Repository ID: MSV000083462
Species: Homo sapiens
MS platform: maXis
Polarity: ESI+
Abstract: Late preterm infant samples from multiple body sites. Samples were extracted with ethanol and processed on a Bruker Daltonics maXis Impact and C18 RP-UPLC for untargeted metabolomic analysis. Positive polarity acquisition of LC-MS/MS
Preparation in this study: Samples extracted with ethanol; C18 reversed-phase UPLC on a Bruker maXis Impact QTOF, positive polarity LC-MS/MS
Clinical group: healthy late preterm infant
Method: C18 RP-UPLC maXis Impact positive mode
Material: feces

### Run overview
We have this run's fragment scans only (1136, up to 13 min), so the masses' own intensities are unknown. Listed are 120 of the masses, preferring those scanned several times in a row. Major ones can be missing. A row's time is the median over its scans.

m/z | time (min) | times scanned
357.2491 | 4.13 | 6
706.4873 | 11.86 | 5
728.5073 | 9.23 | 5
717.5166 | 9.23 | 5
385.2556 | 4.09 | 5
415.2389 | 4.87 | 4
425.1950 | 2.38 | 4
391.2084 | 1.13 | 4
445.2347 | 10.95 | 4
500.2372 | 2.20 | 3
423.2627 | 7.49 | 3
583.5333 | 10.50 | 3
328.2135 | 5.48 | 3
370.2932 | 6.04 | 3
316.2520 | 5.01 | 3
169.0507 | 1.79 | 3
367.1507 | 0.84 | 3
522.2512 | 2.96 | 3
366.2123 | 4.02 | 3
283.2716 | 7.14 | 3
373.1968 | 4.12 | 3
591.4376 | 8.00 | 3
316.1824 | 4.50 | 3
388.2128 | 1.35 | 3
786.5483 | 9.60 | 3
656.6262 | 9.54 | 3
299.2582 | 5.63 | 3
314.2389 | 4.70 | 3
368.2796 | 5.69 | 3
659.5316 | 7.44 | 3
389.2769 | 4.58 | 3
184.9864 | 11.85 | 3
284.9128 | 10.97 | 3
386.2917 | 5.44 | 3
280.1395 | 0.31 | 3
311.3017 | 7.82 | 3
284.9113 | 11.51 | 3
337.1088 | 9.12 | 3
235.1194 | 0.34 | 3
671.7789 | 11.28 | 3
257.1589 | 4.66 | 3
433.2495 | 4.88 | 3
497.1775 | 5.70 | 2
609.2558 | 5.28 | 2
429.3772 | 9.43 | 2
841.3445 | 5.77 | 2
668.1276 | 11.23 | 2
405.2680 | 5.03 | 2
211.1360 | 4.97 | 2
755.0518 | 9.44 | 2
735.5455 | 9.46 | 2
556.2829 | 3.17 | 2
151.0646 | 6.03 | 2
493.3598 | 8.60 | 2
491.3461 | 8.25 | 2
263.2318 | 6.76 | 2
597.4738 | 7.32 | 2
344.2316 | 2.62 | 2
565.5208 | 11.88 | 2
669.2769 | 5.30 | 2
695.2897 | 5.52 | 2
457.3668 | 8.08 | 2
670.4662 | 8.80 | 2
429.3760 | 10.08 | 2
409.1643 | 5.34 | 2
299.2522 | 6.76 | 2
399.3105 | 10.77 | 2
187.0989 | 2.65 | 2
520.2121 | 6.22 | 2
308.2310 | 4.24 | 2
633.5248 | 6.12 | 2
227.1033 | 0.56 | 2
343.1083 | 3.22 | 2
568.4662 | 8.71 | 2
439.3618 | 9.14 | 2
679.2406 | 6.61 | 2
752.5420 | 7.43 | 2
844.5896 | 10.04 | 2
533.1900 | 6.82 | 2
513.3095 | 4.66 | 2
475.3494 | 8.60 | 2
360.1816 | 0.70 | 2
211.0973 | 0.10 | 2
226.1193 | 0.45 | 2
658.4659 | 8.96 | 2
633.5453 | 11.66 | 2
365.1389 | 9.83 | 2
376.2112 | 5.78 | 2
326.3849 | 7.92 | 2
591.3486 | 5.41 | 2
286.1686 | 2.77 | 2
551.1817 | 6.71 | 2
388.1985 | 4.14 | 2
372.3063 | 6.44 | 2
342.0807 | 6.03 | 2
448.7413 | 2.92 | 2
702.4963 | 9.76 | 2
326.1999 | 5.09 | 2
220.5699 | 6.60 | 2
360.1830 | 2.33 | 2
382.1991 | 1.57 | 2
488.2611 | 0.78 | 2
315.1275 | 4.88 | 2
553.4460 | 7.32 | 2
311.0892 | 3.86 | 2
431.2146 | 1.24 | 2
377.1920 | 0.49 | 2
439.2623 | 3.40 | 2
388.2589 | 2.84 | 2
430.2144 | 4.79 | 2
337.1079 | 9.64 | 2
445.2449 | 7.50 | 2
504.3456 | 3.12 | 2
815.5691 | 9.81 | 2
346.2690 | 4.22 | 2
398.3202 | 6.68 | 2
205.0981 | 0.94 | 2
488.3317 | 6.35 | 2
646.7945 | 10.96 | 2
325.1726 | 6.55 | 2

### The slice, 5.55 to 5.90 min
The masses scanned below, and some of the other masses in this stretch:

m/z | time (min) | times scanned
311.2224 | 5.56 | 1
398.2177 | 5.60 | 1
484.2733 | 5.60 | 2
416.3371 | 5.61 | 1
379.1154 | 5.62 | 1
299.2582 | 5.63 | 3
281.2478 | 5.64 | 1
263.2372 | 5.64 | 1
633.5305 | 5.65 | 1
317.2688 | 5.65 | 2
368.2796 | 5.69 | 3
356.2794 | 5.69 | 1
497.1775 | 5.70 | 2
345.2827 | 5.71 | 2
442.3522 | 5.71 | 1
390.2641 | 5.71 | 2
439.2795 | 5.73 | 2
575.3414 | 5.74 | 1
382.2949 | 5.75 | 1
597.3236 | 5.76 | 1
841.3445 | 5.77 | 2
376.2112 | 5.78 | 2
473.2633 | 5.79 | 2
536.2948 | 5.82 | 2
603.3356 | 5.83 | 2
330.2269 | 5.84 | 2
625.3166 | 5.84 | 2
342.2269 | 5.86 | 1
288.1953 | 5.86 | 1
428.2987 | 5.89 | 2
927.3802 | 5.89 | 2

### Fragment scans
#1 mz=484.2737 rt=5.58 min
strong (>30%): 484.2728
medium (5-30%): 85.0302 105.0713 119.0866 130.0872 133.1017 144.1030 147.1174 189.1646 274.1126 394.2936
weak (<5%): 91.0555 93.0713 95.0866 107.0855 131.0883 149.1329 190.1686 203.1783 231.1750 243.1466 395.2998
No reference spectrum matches. No confident formula. Low-mass fragments fit 93.0713 C7H9+, 85.0302 C4H5O2+.

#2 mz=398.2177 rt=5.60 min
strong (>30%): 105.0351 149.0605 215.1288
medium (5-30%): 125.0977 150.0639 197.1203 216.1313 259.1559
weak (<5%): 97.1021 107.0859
Ion C20H32NO7+, likely [M+NH4]+ of C20H28O7; structure open. Class: Benzene and substituted derivatives.
Possible structures for C20H28O7 [M+NH4]+ (probability): O=C(O)CCCCCCCC(=O)OCCOCCOC(=O)c1ccccc1 (in silico) 0.14 | none of these 0.86
Peaks: m/z 259.1559 C13H23O5+ | m/z 215.1288 C11H19O4+ | m/z 197.1203 C11H17O3+ | m/z 149.0605 C9H9O2+ | m/z 125.0977 C8H13O+ | m/z 105.0351 C7H5O+ | m/z 97.1021 C7H13+

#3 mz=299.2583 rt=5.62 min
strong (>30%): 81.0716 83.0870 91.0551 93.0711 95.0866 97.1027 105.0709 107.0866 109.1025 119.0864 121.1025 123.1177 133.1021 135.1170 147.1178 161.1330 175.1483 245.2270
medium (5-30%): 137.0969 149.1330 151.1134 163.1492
Tentatively the lipid FA 18:1;O (C18H34O3, [M+H]+).
Peaks: m/z 245.2270 C18H29+ (loss of 3 H2O) | m/z 163.1492 C12H19+ | m/z 161.1330 C12H17+ | m/z 151.1134 C10H15O+ | m/z 149.1330 C11H17+ | m/z 147.1178 C11H15+ | m/z 137.0969 C9H13O+ | m/z 135.1170 C10H15+ | m/z 133.1021 C10H13+ | m/z 123.1177 C9H15+ | m/z 121.1025 C9H13+ | m/z 119.0864 C9H11+ | m/z 109.1025 C8H13+ | m/z 107.0866 C8H11+ | m/z 105.0709 C8H9+ | m/z 97.1027 C7H13+ | m/z 95.0866 C7H11+ | m/z 93.0711 C7H9+ | m/z 91.0551 C7H7+ | m/z 83.0870 C6H11+ | m/z 81.0716 C6H9+

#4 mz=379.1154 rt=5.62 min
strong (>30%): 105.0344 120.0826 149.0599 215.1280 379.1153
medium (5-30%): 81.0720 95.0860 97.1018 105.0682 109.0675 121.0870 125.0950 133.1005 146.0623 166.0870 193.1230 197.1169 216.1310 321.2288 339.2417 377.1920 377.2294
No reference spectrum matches. Formula candidates: C17H19N2O8+ 0.15. Low-mass fragments fit 109.0675 C7H9O+, 97.1018 C7H13+, 81.0720 C6H9+.

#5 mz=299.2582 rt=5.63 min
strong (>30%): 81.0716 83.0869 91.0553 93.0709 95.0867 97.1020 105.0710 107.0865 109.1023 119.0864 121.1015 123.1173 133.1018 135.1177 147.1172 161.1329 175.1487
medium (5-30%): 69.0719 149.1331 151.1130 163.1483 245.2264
Tentatively the lipid FA 18:1;O (C18H34O3, [M+H]+).
Peaks: m/z 245.2264 C18H29+ (loss of 3 H2O) | m/z 163.1483 C12H19+ | m/z 161.1329 C12H17+ | m/z 151.1130 C10H15O+ | m/z 149.1331 C11H17+ | m/z 147.1172 C11H15+ | m/z 135.1177 C10H15+ | m/z 133.1018 C10H13+ | m/z 123.1173 C9H15+ | m/z 121.1015 C9H13+ | m/z 119.0864 C9H11+ | m/z 109.1023 C8H13+ | m/z 107.0865 C8H11+ | m/z 105.0710 C8H9+ | m/z 97.1020 C7H13+ | m/z 95.0867 C7H11+ | m/z 93.0709 C7H9+ | m/z 91.0553 C7H7+ | m/z 83.0869 C6H11+ | m/z 81.0716 C6H9+ | m/z 69.0719 C5H9+

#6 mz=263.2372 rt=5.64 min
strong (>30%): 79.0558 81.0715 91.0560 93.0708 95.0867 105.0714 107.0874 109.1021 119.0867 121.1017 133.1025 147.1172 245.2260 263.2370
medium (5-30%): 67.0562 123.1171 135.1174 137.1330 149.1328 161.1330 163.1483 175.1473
Appears at about the same time as scan 3, and the two masses fit one molecule, C18H34O3, as [M+H]+ there and [M+H-2H2O]+ here. The ion is then C18H31O+.
Peaks: m/z 263.2370 C18H31O+ precursor | m/z 245.2260 C18H29+ (loss of H2O) | m/z 163.1483 C12H19+ | m/z 161.1330 C12H17+ | m/z 149.1328 C11H17+ | m/z 147.1172 C11H15+ | m/z 137.1330 C10H17+ | m/z 135.1174 C10H15+ | m/z 133.1025 C10H13+ | m/z 123.1171 C9H15+ | m/z 121.1017 C9H13+ | m/z 119.0867 C9H11+ | m/z 109.1021 C8H13+ | m/z 107.0874 C8H11+ | m/z 105.0714 C8H9+ | m/z 95.0867 C7H11+ | m/z 93.0708 C7H9+ | m/z 91.0560 C7H7+ | m/z 81.0715 C6H9+ | m/z 79.0558 C6H7+ | m/z 67.0562 C5H7+

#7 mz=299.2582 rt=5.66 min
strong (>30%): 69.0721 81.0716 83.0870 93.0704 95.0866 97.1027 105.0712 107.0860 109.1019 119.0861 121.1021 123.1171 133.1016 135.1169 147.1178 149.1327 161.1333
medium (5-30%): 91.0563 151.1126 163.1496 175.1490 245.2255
Tentatively the lipid FA 18:1;O (C18H34O3, [M+H]+).
Peaks: m/z 245.2255 C18H29+ (loss of 3 H2O) | m/z 163.1496 C12H19+ | m/z 161.1333 C12H17+ | m/z 151.1126 C10H15O+ | m/z 149.1327 C11H17+ | m/z 147.1178 C11H15+ | m/z 135.1169 C10H15+ | m/z 133.1016 C10H13+ | m/z 123.1171 C9H15+ | m/z 121.1021 C9H13+ | m/z 119.0861 C9H11+ | m/z 109.1019 C8H13+ | m/z 107.0860 C8H11+ | m/z 105.0712 C8H9+ | m/z 97.1027 C7H13+ | m/z 95.0866 C7H11+ | m/z 93.0704 C7H9+ | m/z 91.0563 C7H7+ | m/z 83.0870 C6H11+ | m/z 81.0716 C6H9+ | m/z 69.0721 C5H9+

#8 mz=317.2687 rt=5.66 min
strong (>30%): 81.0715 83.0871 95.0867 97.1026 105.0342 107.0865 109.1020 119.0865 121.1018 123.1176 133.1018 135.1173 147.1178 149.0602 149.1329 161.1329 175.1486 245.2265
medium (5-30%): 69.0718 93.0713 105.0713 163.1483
The ion is C18H37O4+. Class: Fatty Acyls.
Peaks: m/z 245.2265 C18H29+ | m/z 163.1483 C12H19+ | m/z 161.1329 C12H17+ | m/z 149.1329 C11H17+ | m/z 147.1178 C11H15+ | m/z 135.1173 C10H15+ | m/z 133.1018 C10H13+ | m/z 123.1176 C9H15+ | m/z 121.1018 C9H13+ | m/z 119.0865 C9H11+ | m/z 109.1020 C8H13+ | m/z 107.0865 C8H11+ | m/z 105.0713 C8H9+ | m/z 97.1026 C7H13+ | m/z 95.0867 C7H11+ | m/z 93.0713 C7H9+ | m/z 83.0871 C6H11+ | m/z 81.0715 C6H9+ | m/z 69.0718 C5H9+

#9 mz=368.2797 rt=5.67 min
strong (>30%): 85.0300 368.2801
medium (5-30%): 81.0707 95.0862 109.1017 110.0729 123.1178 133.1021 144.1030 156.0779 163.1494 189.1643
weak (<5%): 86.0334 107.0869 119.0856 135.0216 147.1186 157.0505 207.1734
Ion formula probably C21H38NO4+. A better scan would help confirm this.
Peaks: m/z 368.2801 C21H38NO4+ precursor | m/z 189.1643 C14H21+ | m/z 163.1494 C12H19+ | m/z 147.1186 C11H15+ | m/z 144.1030 C7H14NO2+ | m/z 133.1021 C10H13+ | m/z 123.1178 C9H15+ | m/z 119.0856 C9H11+ | m/z 109.1017 C8H13+ | m/z 95.0862 C7H11+ | m/z 85.0300 C4H5O2+ | m/z 81.0707 C6H9+

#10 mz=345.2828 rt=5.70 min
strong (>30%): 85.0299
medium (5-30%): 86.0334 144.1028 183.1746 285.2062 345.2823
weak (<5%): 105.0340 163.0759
Ion formula probably C19H38NO4+. The selected precursor is its M+1 isotope peak.

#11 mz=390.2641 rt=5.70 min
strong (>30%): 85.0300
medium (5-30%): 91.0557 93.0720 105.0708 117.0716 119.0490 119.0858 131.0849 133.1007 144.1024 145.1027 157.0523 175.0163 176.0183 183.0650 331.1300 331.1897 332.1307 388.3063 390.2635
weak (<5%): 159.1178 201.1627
Ion C23H36NO4+, likely [M+H]+ of C23H35NO4; structure open. Class: Fatty Acyls.
Peaks: m/z 390.2635 C23H36NO4+ precursor | m/z 331.1897 C20H27O4+ (loss of C3H9N) | m/z 183.0650 C9H11O4+ | m/z 159.1178 C12H15+ | m/z 157.0523 C7H9O4+ | m/z 145.1027 C11H13+ | m/z 144.1024 C7H14NO2+ | m/z 133.1007 C10H13+ | m/z 131.0849 C10H11+ | m/z 119.0858 C9H11+ | m/z 119.0490 C8H7O+ | m/z 117.0716 C9H9+ | m/z 105.0708 C8H9+ | m/z 93.0720 C7H9+ | m/z 91.0557 C7H7+ | m/z 85.0300 C4H5O2+

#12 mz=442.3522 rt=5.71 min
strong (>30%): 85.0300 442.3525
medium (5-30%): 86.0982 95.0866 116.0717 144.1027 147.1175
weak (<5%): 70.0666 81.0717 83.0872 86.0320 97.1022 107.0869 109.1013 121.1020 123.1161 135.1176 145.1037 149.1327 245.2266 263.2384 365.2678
Ion C25H48NO5+, likely [M+H]+ of C25H47NO5; structure open. Class: Fatty Acyls.
Peaks: m/z 442.3525 C25H48NO5+ precursor | m/z 365.2678 C22H37O4+ | m/z 263.2384 C18H31O+ | m/z 147.1175 C11H15+ | m/z 144.1027 C7H14NO2+ | m/z 123.1161 C9H15+ | m/z 121.1020 C9H13+ | m/z 116.0717 C5H10NO2+ | m/z 109.1013 C8H13+ | m/z 97.1022 C7H13+ | m/z 95.0866 C7H11+ | m/z 86.0982 C5H12N+ | m/z 85.0300 C4H5O2+ | m/z 83.0872 C6H11+ | m/z 70.0666 C4H8N+

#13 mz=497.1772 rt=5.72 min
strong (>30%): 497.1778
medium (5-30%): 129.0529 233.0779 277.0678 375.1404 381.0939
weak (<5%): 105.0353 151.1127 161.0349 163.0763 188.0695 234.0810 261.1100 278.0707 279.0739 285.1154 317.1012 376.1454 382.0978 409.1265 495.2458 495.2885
Ion C25H30NaO9+, likely [M+Na]+ of C25H30O9; structure open. Class: Benzene and substituted derivatives.
Peaks: m/z 497.1778 C25H30NaO9+ precursor | m/z 381.0939 C19H18NaO7+ | m/z 375.1404 C18H24NaO7+ | m/z 277.0678 C12H14NaO6+ | m/z 261.1100 C13H18NaO4+ | m/z 233.0779 C11H14NaO4+ | m/z 163.0763 C10H11O2+ | m/z 129.0529 C4H10NaO3+ | m/z 105.0353 C7H5O+

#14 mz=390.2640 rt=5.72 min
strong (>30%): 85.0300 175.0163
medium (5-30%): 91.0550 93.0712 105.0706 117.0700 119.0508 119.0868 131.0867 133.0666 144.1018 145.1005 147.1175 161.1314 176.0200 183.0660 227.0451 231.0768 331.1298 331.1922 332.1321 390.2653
Ion C23H36NO4+, likely [M+H]+ of C23H35NO4; structure open. Class: Fatty Acyls.
Peaks: m/z 390.2653 C23H36NO4+ precursor | m/z 331.1922 C20H27O4+ (loss of C3H9N) | m/z 183.0660 C9H11O4+ | m/z 147.1175 C11H15+ | m/z 145.1005 C11H13+ | m/z 144.1018 C7H14NO2+ | m/z 133.0666 C9H9O+ | m/z 131.0867 C10H11+ | m/z 119.0868 C9H11+ | m/z 119.0508 C8H7O+ | m/z 117.0700 C9H9+ | m/z 105.0706 C8H9+ | m/z 93.0712 C7H9+ | m/z 91.0550 C7H7+ | m/z 85.0300 C4H5O2+

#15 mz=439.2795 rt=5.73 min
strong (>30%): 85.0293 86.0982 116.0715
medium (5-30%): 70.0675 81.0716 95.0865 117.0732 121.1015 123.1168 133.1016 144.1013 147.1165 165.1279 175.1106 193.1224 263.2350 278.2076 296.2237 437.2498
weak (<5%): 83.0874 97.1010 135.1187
Ion formula probably C23H39N2O6+.
Possible structures for C23H38N2O6 [M+H]+ (probability): CCC(C)C(NC(=O)CC1CCC(=O)C1CCCCCO)C(=O)N1CCCC1C(=O)O (in silico) 0.17 | none of these 0.83
Peaks: m/z 296.2237 C17H30NO3+ | m/z 263.2350 C13H31N2O3+ | m/z 193.1224 C12H17O2+ | m/z 175.1106 C7H15N2O3+ | m/z 165.1279 C11H17O+ | m/z 147.1165 C11H15+ | m/z 144.1013 C7H14NO2+ | m/z 135.1187 C10H15+ | m/z 133.1016 C10H13+ | m/z 123.1168 C9H15+ | m/z 121.1015 C9H13+ | m/z 116.0715 C5H10NO2+ | m/z 97.1010 C7H13+ | m/z 95.0865 C7H11+ | m/z 86.0982 C5H12N+ | m/z 85.0293 C4H5O2+ | m/z 83.0874 C6H11+ | m/z 81.0716 C6H9+ | m/z 70.0675 C4H8N+

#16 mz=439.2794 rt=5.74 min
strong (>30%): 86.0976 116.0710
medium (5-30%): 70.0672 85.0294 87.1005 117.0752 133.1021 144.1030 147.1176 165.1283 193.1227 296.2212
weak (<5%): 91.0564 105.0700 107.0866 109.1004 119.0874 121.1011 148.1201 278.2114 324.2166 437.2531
Ion formula probably C23H39N2O6+.
Possible structures for C23H38N2O6 [M+H]+ (probability): CCC(C)C(NC(=O)CC1CCC(=O)C1CCCCCO)C(=O)N1CCCC1C(=O)O (in silico) 0.17 | none of these 0.83
Peaks: m/z 296.2212 C17H30NO3+ | m/z 193.1227 C12H17O2+ | m/z 165.1283 C11H17O+ | m/z 147.1176 C11H15+ | m/z 144.1030 C7H14NO2+ | m/z 133.1021 C10H13+ | m/z 121.1011 C9H13+ | m/z 116.0710 C5H10NO2+ | m/z 91.0564 C7H7+ | m/z 86.0976 C5H12N+ | m/z 85.0294 C4H5O2+ | m/z 70.0672 C4H8N+

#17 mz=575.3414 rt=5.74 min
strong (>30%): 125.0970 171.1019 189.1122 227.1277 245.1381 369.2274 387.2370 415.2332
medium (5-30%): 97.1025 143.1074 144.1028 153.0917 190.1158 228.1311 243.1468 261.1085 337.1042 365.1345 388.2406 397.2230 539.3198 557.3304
Ion formula probably C29H51O11+.
Peaks: m/z 557.3304 C29H49O10+ (loss of H2O) | m/z 539.3198 C29H47O9+ (loss of 2 H2O) | m/z 415.2332 C21H35O8+ | m/z 397.2230 C21H33O7+ | m/z 387.2370 C20H35O7+ | m/z 369.2274 C20H33O6+ | m/z 245.1381 C12H21O5+ | m/z 227.1277 C12H19O4+ | m/z 189.1122 C9H17O4+ | m/z 171.1019 C9H15O3+ | m/z 153.0917 C9H13O2+ | m/z 143.1074 C8H15O2+ | m/z 125.0970 C8H13O+ | m/z 97.1025 C7H13+

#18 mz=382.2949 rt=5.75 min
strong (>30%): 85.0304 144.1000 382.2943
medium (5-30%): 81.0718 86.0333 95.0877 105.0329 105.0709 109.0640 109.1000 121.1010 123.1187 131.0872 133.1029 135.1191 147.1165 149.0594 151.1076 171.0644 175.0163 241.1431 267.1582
Ion formula probably C22H40NO4+.
Peaks: m/z 382.2943 C22H40NO4+ precursor | m/z 267.1582 C15H23O4+ | m/z 241.1431 C13H21O4+ | m/z 149.0594 C9H9O2+ | m/z 147.1165 C11H15+ | m/z 135.1191 C10H15+ | m/z 133.1029 C10H13+ | m/z 131.0872 C10H11+ | m/z 123.1187 C9H15+ | m/z 121.1010 C9H13+ | m/z 109.0640 C7H9O+ | m/z 105.0709 C8H9+ | m/z 105.0329 C7H5O+ | m/z 95.0877 C7H11+ | m/z 85.0304 C4H5O2+ | m/z 81.0718 C6H9+

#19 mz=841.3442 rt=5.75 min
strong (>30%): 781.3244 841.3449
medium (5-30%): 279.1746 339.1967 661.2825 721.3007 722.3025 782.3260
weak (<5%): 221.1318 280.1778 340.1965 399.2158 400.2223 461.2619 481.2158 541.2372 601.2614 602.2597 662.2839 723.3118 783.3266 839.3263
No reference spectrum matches. No confident formula. Mass differences fit C2H4O2 to 781.3244, C6H12O6 to 661.2825.

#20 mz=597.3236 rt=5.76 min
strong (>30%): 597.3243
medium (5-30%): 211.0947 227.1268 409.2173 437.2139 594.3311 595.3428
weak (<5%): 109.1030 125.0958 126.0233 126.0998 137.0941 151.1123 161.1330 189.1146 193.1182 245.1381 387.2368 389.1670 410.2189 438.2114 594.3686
The ion is C29H50NaO11+. A better scan would help confirm this.

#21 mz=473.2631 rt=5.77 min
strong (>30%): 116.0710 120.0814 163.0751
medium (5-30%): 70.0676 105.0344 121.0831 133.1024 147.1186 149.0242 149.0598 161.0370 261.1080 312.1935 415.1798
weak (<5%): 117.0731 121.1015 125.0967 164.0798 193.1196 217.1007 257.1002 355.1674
Ion formula probably C26H37N2O6+. A better scan would help confirm this.
Peaks: m/z 355.1674 C20H23N2O4+ | m/z 261.1080 C10H17N2O6+ | m/z 257.1002 C19H13O+ | m/z 193.1196 C7H17N2O4+ | m/z 163.0751 C10H11O2+ | m/z 161.0370 C8H5N2O2+ | m/z 149.0598 C9H9O2+ | m/z 149.0242 C8H5O3+ | m/z 147.1186 C11H15+ | m/z 133.1024 C10H13+ | m/z 125.0967 C8H13O+ | m/z 121.1015 C9H13+ | m/z 120.0814 C8H10N+ | m/z 116.0710 C5H10NO2+ | m/z 105.0344 C7H5O+ | m/z 70.0676 C4H8N+

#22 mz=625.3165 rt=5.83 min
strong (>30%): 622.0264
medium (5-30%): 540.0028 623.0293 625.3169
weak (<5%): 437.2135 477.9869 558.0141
Ion formula probably C30H50NaO12+. A better scan would help confirm this. Much of the strong signal is not assigned to this ion.

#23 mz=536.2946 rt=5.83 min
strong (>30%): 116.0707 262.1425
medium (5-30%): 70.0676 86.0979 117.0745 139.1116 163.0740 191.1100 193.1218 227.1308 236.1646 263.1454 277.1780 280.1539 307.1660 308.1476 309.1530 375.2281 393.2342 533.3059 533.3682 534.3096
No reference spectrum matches. No confident formula. Low-mass fragments fit 116.0707 C5H10NO2+, 86.0979 C5H12N+, 70.0676 C4H8N+. Often a marker: 86.0979 (leucine or isoleucine immonium); isomers are possible.

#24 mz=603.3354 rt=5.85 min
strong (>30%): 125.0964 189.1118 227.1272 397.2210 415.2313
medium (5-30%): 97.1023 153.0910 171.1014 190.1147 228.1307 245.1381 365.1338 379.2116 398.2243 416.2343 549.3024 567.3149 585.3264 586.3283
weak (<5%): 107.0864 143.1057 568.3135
Ion formula probably C30H51O12+. This ion alone may not settle the call.
Peaks: m/z 585.3264 C30H49O11+ (loss of H2O) | m/z 567.3149 C30H47O10+ (loss of 2 H2O) | m/z 415.2313 C21H35O8+ | m/z 397.2210 C21H33O7+ | m/z 379.2116 C21H31O6+ | m/z 245.1381 C12H21O5+ | m/z 227.1272 C12H19O4+ | m/z 189.1118 C9H17O4+ | m/z 171.1014 C9H15O3+ | m/z 153.0910 C9H13O2+ | m/z 125.0964 C8H13O+ | m/z 107.0864 C8H11+ | m/z 97.1023 C7H13+

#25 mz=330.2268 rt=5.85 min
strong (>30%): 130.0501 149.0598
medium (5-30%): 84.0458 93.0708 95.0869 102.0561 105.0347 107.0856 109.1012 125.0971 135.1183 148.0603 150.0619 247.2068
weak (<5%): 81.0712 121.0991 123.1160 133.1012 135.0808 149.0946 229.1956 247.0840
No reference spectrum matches. No confident formula. Low-mass fragments fit 102.0561 C4H8NO2+, 95.0869 C7H11+, 84.0458 C4H6NO+. Often a marker: 84.0458 (glutamate or glutamine fragment); isomers are possible.

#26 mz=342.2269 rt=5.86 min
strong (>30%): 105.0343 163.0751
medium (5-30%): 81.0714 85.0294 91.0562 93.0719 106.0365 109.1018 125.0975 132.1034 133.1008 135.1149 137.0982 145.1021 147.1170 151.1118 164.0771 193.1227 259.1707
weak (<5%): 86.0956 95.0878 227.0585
Ion C18H32NO5+, likely [M+NH4]+ of C18H28O5; structure open.
Possible structures for C18H28O5 [M+NH4]+ (probability): 2-[2-(2-ethoxypropoxy)propoxy]propyl benzoate, CCOC(C)COC(C)COC(C)COC(=O)c1ccccc1 0.24 | CC(C)OCC(C)OCCOCC(C)OC(=O)c1ccccc1 0.05 | none of these 0.71
Peaks: m/z 259.1707 C17H23O2+ | m/z 193.1227 C12H17O2+ | m/z 163.0751 C10H11O2+ | m/z 151.1118 C10H15O+ | m/z 147.1170 C11H15+ | m/z 145.1021 C11H13+ | m/z 137.0982 C9H13O+ | m/z 133.1008 C10H13+ | m/z 125.0975 C8H13O+ | m/z 109.1018 C8H13+ | m/z 105.0343 C7H5O+ | m/z 95.0878 C7H11+ | m/z 93.0719 C7H9+ | m/z 91.0562 C7H7+ | m/z 85.0294 C4H5O2+ | m/z 81.0714 C6H9+

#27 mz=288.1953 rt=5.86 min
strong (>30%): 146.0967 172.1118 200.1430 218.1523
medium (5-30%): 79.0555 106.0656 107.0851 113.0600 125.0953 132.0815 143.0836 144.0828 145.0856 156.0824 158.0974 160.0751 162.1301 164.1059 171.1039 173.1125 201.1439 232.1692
The ion is C18H26NO2+.
Peaks: m/z 232.1692 C15H22NO+ (loss of C3H4O) | m/z 200.1430 C14H18N+ (loss of C4H8O2) | m/z 172.1118 C12H14N+ | m/z 162.1301 C11H16N+ | m/z 160.0751 C10H10NO+ | m/z 158.0974 C11H12N+ | m/z 156.0824 C11H10N+ | m/z 146.0967 C10H12N+ | m/z 144.0828 C10H10N+ | m/z 132.0815 C9H10N+ | m/z 125.0953 C8H13O+ | m/z 113.0600 C6H9O2+ | m/z 107.0851 C8H11+ | m/z 106.0656 C7H8N+ | m/z 79.0555 C6H7+

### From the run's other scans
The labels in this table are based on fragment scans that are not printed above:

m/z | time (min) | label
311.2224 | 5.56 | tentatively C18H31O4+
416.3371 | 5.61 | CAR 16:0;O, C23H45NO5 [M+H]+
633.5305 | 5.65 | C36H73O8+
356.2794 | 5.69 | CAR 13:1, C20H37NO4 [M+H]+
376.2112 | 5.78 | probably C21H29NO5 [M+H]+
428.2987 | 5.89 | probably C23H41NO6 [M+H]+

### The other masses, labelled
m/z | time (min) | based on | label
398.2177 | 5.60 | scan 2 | probably C20H28O7 [M+NH4]+
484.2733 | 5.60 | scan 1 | unlabelled
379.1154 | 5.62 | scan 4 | unlabelled
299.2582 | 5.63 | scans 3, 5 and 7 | tentatively FA 18:1;O, C18H34O3 [M+H]+
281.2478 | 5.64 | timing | probably [M+H-H2O]+ of the molecule that gives 299.2582 (tentatively FA 18:1;O)
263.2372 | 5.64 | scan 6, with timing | probably [M+H-2H2O]+ of the molecule that gives 299.2582 (tentatively FA 18:1;O)
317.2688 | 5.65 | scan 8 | C18H37O4+
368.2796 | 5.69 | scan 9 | tentatively C21H38NO4+
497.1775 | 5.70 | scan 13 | probably C25H30O9 [M+Na]+
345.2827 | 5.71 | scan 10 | perhaps an isotope peak of C19H38NO4+
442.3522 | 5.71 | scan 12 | probably C25H47NO5 [M+H]+
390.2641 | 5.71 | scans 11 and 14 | probably C23H35NO4 [M+H]+
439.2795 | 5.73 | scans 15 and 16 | tentatively C23H39N2O6+
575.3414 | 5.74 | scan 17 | tentatively C29H51O11+
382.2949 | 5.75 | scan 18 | tentatively C22H40NO4+
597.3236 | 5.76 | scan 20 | probably C29H50NaO11+
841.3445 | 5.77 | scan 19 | unlabelled
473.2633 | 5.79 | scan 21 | tentatively C26H37N2O6+
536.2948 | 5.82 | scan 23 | unlabelled
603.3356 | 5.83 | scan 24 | tentatively C30H51O12+
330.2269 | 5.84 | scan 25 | unlabelled
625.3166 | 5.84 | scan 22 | tentatively C30H50NaO12+ (the spectrum may be mixed)
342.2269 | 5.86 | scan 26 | probably C18H28O5 [M+NH4]+
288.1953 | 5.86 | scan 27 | C18H26NO2+
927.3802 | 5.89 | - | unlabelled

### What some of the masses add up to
- At 5.63 min, 3 masses probably come from one molecule, tentatively FA 18:1;O (C18H34O3): 299.2582 [M+H]+, 281.2478 [M+H-H2O]+ and 263.2372 [M+H-2H2O]+.